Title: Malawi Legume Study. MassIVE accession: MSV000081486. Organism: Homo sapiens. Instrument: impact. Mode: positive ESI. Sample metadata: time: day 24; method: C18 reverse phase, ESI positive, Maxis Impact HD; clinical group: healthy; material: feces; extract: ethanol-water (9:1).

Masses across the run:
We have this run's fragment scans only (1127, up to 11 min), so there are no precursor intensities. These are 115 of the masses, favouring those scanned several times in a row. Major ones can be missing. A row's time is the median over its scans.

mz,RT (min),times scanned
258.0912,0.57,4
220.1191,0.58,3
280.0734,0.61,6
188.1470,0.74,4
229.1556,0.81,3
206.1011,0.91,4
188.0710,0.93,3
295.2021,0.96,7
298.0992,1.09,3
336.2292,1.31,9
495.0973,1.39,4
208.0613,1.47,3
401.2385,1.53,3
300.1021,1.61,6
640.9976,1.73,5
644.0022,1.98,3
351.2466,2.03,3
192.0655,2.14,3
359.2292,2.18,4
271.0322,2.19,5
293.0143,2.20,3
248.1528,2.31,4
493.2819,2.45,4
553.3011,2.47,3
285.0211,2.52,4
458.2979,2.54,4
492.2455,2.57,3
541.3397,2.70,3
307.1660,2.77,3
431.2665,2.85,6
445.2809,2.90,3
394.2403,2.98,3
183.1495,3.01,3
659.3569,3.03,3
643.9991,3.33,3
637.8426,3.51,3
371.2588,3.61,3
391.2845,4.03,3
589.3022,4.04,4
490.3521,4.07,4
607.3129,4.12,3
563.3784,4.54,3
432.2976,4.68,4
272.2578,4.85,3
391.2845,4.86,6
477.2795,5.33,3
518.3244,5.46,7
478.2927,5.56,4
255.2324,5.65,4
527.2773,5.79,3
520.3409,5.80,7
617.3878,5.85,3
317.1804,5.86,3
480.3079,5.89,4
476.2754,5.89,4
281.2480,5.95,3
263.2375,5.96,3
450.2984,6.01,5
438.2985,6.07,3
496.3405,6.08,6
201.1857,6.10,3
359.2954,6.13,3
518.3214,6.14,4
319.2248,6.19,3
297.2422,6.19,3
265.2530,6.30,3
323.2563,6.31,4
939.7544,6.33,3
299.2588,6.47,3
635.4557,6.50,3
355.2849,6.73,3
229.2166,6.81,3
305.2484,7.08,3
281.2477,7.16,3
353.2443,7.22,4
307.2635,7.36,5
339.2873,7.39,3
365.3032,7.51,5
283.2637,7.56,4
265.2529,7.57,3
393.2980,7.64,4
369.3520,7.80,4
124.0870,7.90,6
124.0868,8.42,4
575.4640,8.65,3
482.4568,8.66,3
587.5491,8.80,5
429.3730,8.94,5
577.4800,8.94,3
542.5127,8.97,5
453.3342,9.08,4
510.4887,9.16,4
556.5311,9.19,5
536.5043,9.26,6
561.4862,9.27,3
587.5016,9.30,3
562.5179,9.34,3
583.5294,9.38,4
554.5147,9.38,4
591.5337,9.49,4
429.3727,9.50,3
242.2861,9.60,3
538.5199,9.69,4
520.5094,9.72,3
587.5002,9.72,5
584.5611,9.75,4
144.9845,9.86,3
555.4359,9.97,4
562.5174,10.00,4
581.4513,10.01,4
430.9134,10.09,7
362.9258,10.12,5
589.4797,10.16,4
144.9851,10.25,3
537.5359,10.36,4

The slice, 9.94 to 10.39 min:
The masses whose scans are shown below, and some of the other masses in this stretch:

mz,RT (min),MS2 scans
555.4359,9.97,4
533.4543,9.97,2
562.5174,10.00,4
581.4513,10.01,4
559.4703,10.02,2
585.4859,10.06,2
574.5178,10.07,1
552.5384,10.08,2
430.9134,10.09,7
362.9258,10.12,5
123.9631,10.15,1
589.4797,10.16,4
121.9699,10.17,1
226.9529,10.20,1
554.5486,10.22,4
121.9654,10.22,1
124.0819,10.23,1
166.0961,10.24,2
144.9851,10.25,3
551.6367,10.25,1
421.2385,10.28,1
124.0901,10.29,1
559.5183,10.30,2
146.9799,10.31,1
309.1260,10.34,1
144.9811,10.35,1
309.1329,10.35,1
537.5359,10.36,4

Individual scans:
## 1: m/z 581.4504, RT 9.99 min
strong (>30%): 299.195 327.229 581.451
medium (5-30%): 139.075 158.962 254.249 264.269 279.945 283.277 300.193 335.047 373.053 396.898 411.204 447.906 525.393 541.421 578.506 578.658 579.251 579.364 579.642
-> Best ion formula, uncertain: C36H62NaO4+. This scan alone may not settle the call.

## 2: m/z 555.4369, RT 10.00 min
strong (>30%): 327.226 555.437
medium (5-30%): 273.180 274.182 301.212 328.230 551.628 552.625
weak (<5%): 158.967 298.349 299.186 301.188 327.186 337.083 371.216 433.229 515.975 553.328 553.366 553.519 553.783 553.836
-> Candidate ion formulas, none certain: C31H59N2O6+, score 0.19.

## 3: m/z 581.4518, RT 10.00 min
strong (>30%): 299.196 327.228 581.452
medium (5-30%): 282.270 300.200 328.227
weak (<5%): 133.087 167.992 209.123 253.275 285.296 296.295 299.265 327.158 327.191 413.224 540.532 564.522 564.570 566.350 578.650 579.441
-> Ion C36H62NaO4+, likely [M+Na]+ of C36H62O4; structure open.
Peaks: 299.196 C18H28NaO2+; 327.158 C18H24NaO4+; 327.191 C19H28NaO3+; 327.228 C20H32NaO2+; 581.452 precursor
Chance of each structure for C36H62O4 [M+Na]+: 0.08 CCCCCC=CCC=CCC=CCC=CCCCC(=O)OC(CCCCCCCCCCCCC)CC(=O)O; 0.07 CCCCCC=CCC=CCC=CCC=CCCCC(=O)OC(CCCCCCCCCCCCCC)C(=O)O; 0.06 CCCCCC=CCC=CCC=CCC=CCCCC(=O)OC(CCCCCCCC)CCCCCCC(=O)O; 0.05 CCCCCC=CCC=CCC=CCC=CCCCC(=O)OC(CCCCCCCCC)CCCCCC(=O)O; 0.05 CCCCCC=CCC=CCC=CCC=CCCCC(=O)OC(CCCCC)CCCCCCCCCC(=O)O; 0.69 none of these

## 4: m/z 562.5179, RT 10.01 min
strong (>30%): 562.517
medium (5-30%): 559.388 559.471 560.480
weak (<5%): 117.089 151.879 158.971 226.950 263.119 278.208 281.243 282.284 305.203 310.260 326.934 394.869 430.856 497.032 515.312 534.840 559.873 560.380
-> Best ion formula, uncertain: C36H68NO3+. This scan alone may not settle the call.

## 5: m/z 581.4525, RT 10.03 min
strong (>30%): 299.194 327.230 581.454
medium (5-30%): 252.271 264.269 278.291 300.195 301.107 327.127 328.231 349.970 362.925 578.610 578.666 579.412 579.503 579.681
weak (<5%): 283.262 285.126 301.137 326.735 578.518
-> Best ion formula, uncertain: C36H62NaO4+. This scan alone may not settle the call.

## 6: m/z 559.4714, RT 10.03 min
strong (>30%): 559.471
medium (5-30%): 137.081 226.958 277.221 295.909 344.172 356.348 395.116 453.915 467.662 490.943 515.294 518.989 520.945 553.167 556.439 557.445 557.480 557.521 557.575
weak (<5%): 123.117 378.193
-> Comes out with scan 3, and the two masses fit one molecule, C36H62O4, as [M+Na]+ there and [M+H]+ here. So this ion is probably C36H63O4+.

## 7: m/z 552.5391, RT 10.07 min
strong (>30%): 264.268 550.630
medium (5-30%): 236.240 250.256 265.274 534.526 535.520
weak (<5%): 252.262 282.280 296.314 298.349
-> Best ion formula, uncertain: C35H70NO3+. Much of the strong signal is not assigned to this ion.

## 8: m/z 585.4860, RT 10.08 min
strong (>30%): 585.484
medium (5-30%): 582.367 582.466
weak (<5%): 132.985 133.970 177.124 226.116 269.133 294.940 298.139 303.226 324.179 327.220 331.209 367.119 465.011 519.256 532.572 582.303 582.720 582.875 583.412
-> Best ion formula, uncertain: C36H66NaO4+. This scan alone may not settle the call.

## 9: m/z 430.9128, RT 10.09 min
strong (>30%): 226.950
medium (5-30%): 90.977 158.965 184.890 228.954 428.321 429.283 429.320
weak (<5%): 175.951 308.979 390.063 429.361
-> Likely salt cluster ion.

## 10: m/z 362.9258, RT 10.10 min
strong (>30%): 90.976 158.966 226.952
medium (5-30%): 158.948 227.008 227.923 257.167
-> Likely salt cluster ion.

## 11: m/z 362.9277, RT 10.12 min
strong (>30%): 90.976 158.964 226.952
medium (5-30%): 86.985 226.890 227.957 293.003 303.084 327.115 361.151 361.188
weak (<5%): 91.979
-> Likely salt cluster ion.

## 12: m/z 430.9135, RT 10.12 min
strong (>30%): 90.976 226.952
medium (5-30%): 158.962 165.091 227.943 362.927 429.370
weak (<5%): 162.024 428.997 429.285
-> Likely salt cluster ion.

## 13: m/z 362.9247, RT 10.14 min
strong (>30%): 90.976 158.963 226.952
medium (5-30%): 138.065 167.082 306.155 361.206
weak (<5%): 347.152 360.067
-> Likely salt cluster ion.

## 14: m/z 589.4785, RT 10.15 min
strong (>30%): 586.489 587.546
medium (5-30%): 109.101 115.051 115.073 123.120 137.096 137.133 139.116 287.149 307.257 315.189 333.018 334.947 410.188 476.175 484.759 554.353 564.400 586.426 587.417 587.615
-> Small ions: 137.133 C10H17+, 109.101 C8H13+.

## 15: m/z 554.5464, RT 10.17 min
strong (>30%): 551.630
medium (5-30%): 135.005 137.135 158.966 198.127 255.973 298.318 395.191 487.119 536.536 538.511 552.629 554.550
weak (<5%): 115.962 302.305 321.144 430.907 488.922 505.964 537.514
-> Best ion formula, uncertain: C35H72NO3+. This scan alone may not settle the call. Much of the strong signal is not assigned to this ion.

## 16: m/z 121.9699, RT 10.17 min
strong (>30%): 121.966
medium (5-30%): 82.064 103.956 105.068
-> Likely inorganic or metal-containing ion. This scan alone may not settle the call.

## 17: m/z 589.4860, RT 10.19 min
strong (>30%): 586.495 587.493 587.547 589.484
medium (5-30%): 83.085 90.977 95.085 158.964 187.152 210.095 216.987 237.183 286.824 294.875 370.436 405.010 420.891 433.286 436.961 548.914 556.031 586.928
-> Small ions: 95.085 C7H11+, 83.085 C6H11+.

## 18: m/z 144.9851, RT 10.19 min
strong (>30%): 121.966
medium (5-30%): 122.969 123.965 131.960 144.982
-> Best ion formula, uncertain: C5H2N2NaS+. Much of the strong signal is not assigned to this ion.

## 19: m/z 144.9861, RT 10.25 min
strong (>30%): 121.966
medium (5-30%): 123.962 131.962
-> Best ion formula, uncertain: C5H2N2NaS+. Much of the strong signal is not assigned to this ion.

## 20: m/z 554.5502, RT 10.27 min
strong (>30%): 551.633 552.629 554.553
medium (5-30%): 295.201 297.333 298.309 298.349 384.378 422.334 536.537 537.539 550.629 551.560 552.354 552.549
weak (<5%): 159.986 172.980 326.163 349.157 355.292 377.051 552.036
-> Best ion formula, uncertain: C35H72NO3+. Much of the strong signal is not assigned to this ion.

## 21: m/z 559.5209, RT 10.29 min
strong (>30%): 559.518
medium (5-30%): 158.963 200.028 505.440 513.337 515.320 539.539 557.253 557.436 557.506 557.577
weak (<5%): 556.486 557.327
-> Best ion formula, uncertain: C34H68N2NaO2+. Another ion of the same compound would help confirm this.

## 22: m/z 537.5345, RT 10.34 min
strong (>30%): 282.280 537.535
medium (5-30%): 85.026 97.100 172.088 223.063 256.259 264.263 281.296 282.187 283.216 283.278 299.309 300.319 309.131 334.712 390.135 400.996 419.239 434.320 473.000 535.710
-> Best ion formula, uncertain: C34H69N2O2+.
Peaks: 97.100 C7H13+; 281.296 C18H37N2+; 282.280 C18H36NO+; 537.535 precursor
Chance of each structure for C34H68N2O2 [M+H]+: 0.29 N-[2-(hexadecanoylamino)ethyl]hexadecanamide, CCCCCCCCCCCCCCCC(=O)NCCNC(=O)CCCCCCCCCCCCCCC; 0.71 none of these

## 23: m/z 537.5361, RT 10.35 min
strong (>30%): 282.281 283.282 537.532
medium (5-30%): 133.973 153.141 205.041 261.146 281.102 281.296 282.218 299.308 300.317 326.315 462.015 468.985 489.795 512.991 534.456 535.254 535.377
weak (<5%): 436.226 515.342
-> [M+H]+ of C34H68N2O2; a weak lead is N-[2-(hexadecanoylamino)ethyl]hexadecanamide, CCCCCCCCCCCCCCCC(=O)NCCNC(=O)CCCCCCCCCCCCCCC or something close to it.
Peaks: 281.296 C18H37N2+; 282.281 C18H36NO+; 537.532 precursor

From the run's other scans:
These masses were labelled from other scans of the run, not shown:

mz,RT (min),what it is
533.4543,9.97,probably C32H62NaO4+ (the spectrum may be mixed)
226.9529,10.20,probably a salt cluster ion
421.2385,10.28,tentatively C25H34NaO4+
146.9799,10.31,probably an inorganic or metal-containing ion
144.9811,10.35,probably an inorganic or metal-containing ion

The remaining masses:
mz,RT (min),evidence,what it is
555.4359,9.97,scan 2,unlabelled
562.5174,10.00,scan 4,tentatively C36H68NO3+
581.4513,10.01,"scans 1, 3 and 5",probably C36H62O4 [M+Na]+
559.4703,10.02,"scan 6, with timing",probably [M+H]+ of the molecule that gives 581.4513 (C36H62O4)
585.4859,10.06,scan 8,tentatively C36H66NaO4+
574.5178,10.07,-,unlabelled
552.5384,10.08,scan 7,tentatively C35H70NO3+ (the spectrum may be mixed)
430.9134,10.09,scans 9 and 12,probably a salt cluster ion
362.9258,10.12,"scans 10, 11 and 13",probably a salt cluster ion
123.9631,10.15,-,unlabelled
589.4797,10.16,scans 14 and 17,unlabelled
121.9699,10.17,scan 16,probably an inorganic or metal-containing ion
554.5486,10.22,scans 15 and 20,tentatively C35H72NO3+ (the spectrum may be mixed)
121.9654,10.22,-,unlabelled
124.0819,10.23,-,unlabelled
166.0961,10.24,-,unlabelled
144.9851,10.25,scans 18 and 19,tentatively C5H2N2NaS+ (the spectrum may be mixed)
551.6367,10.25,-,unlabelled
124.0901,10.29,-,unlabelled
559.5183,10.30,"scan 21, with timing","probably [M+Na]+ of the molecule that gives 537.5359 (tentatively N-[2-(hexadecanoylamino)ethyl]hexadecanamide or an isomer), usually a lab contaminant"
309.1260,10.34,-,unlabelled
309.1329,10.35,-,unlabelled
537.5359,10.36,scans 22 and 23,"tentatively N-[2-(hexadecanoylamino)ethyl]hexadecanamide or an isomer, C34H68N2O2 [M+H]+, usually a lab contaminant"

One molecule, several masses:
- At 10.01 min, 2 masses probably come from one molecule, C36H62O4: 581.4513 [M+Na]+ and 559.4703 [M+H]+.
- At 10.36 min, 2 masses probably come from one molecule, tentatively N-[2-(hexadecanoylamino)ethyl]hexadecanamide or an isomer (C34H68N2O2), usually a lab contaminant: 537.5359 [M+H]+ and 559.5183 [M+Na]+.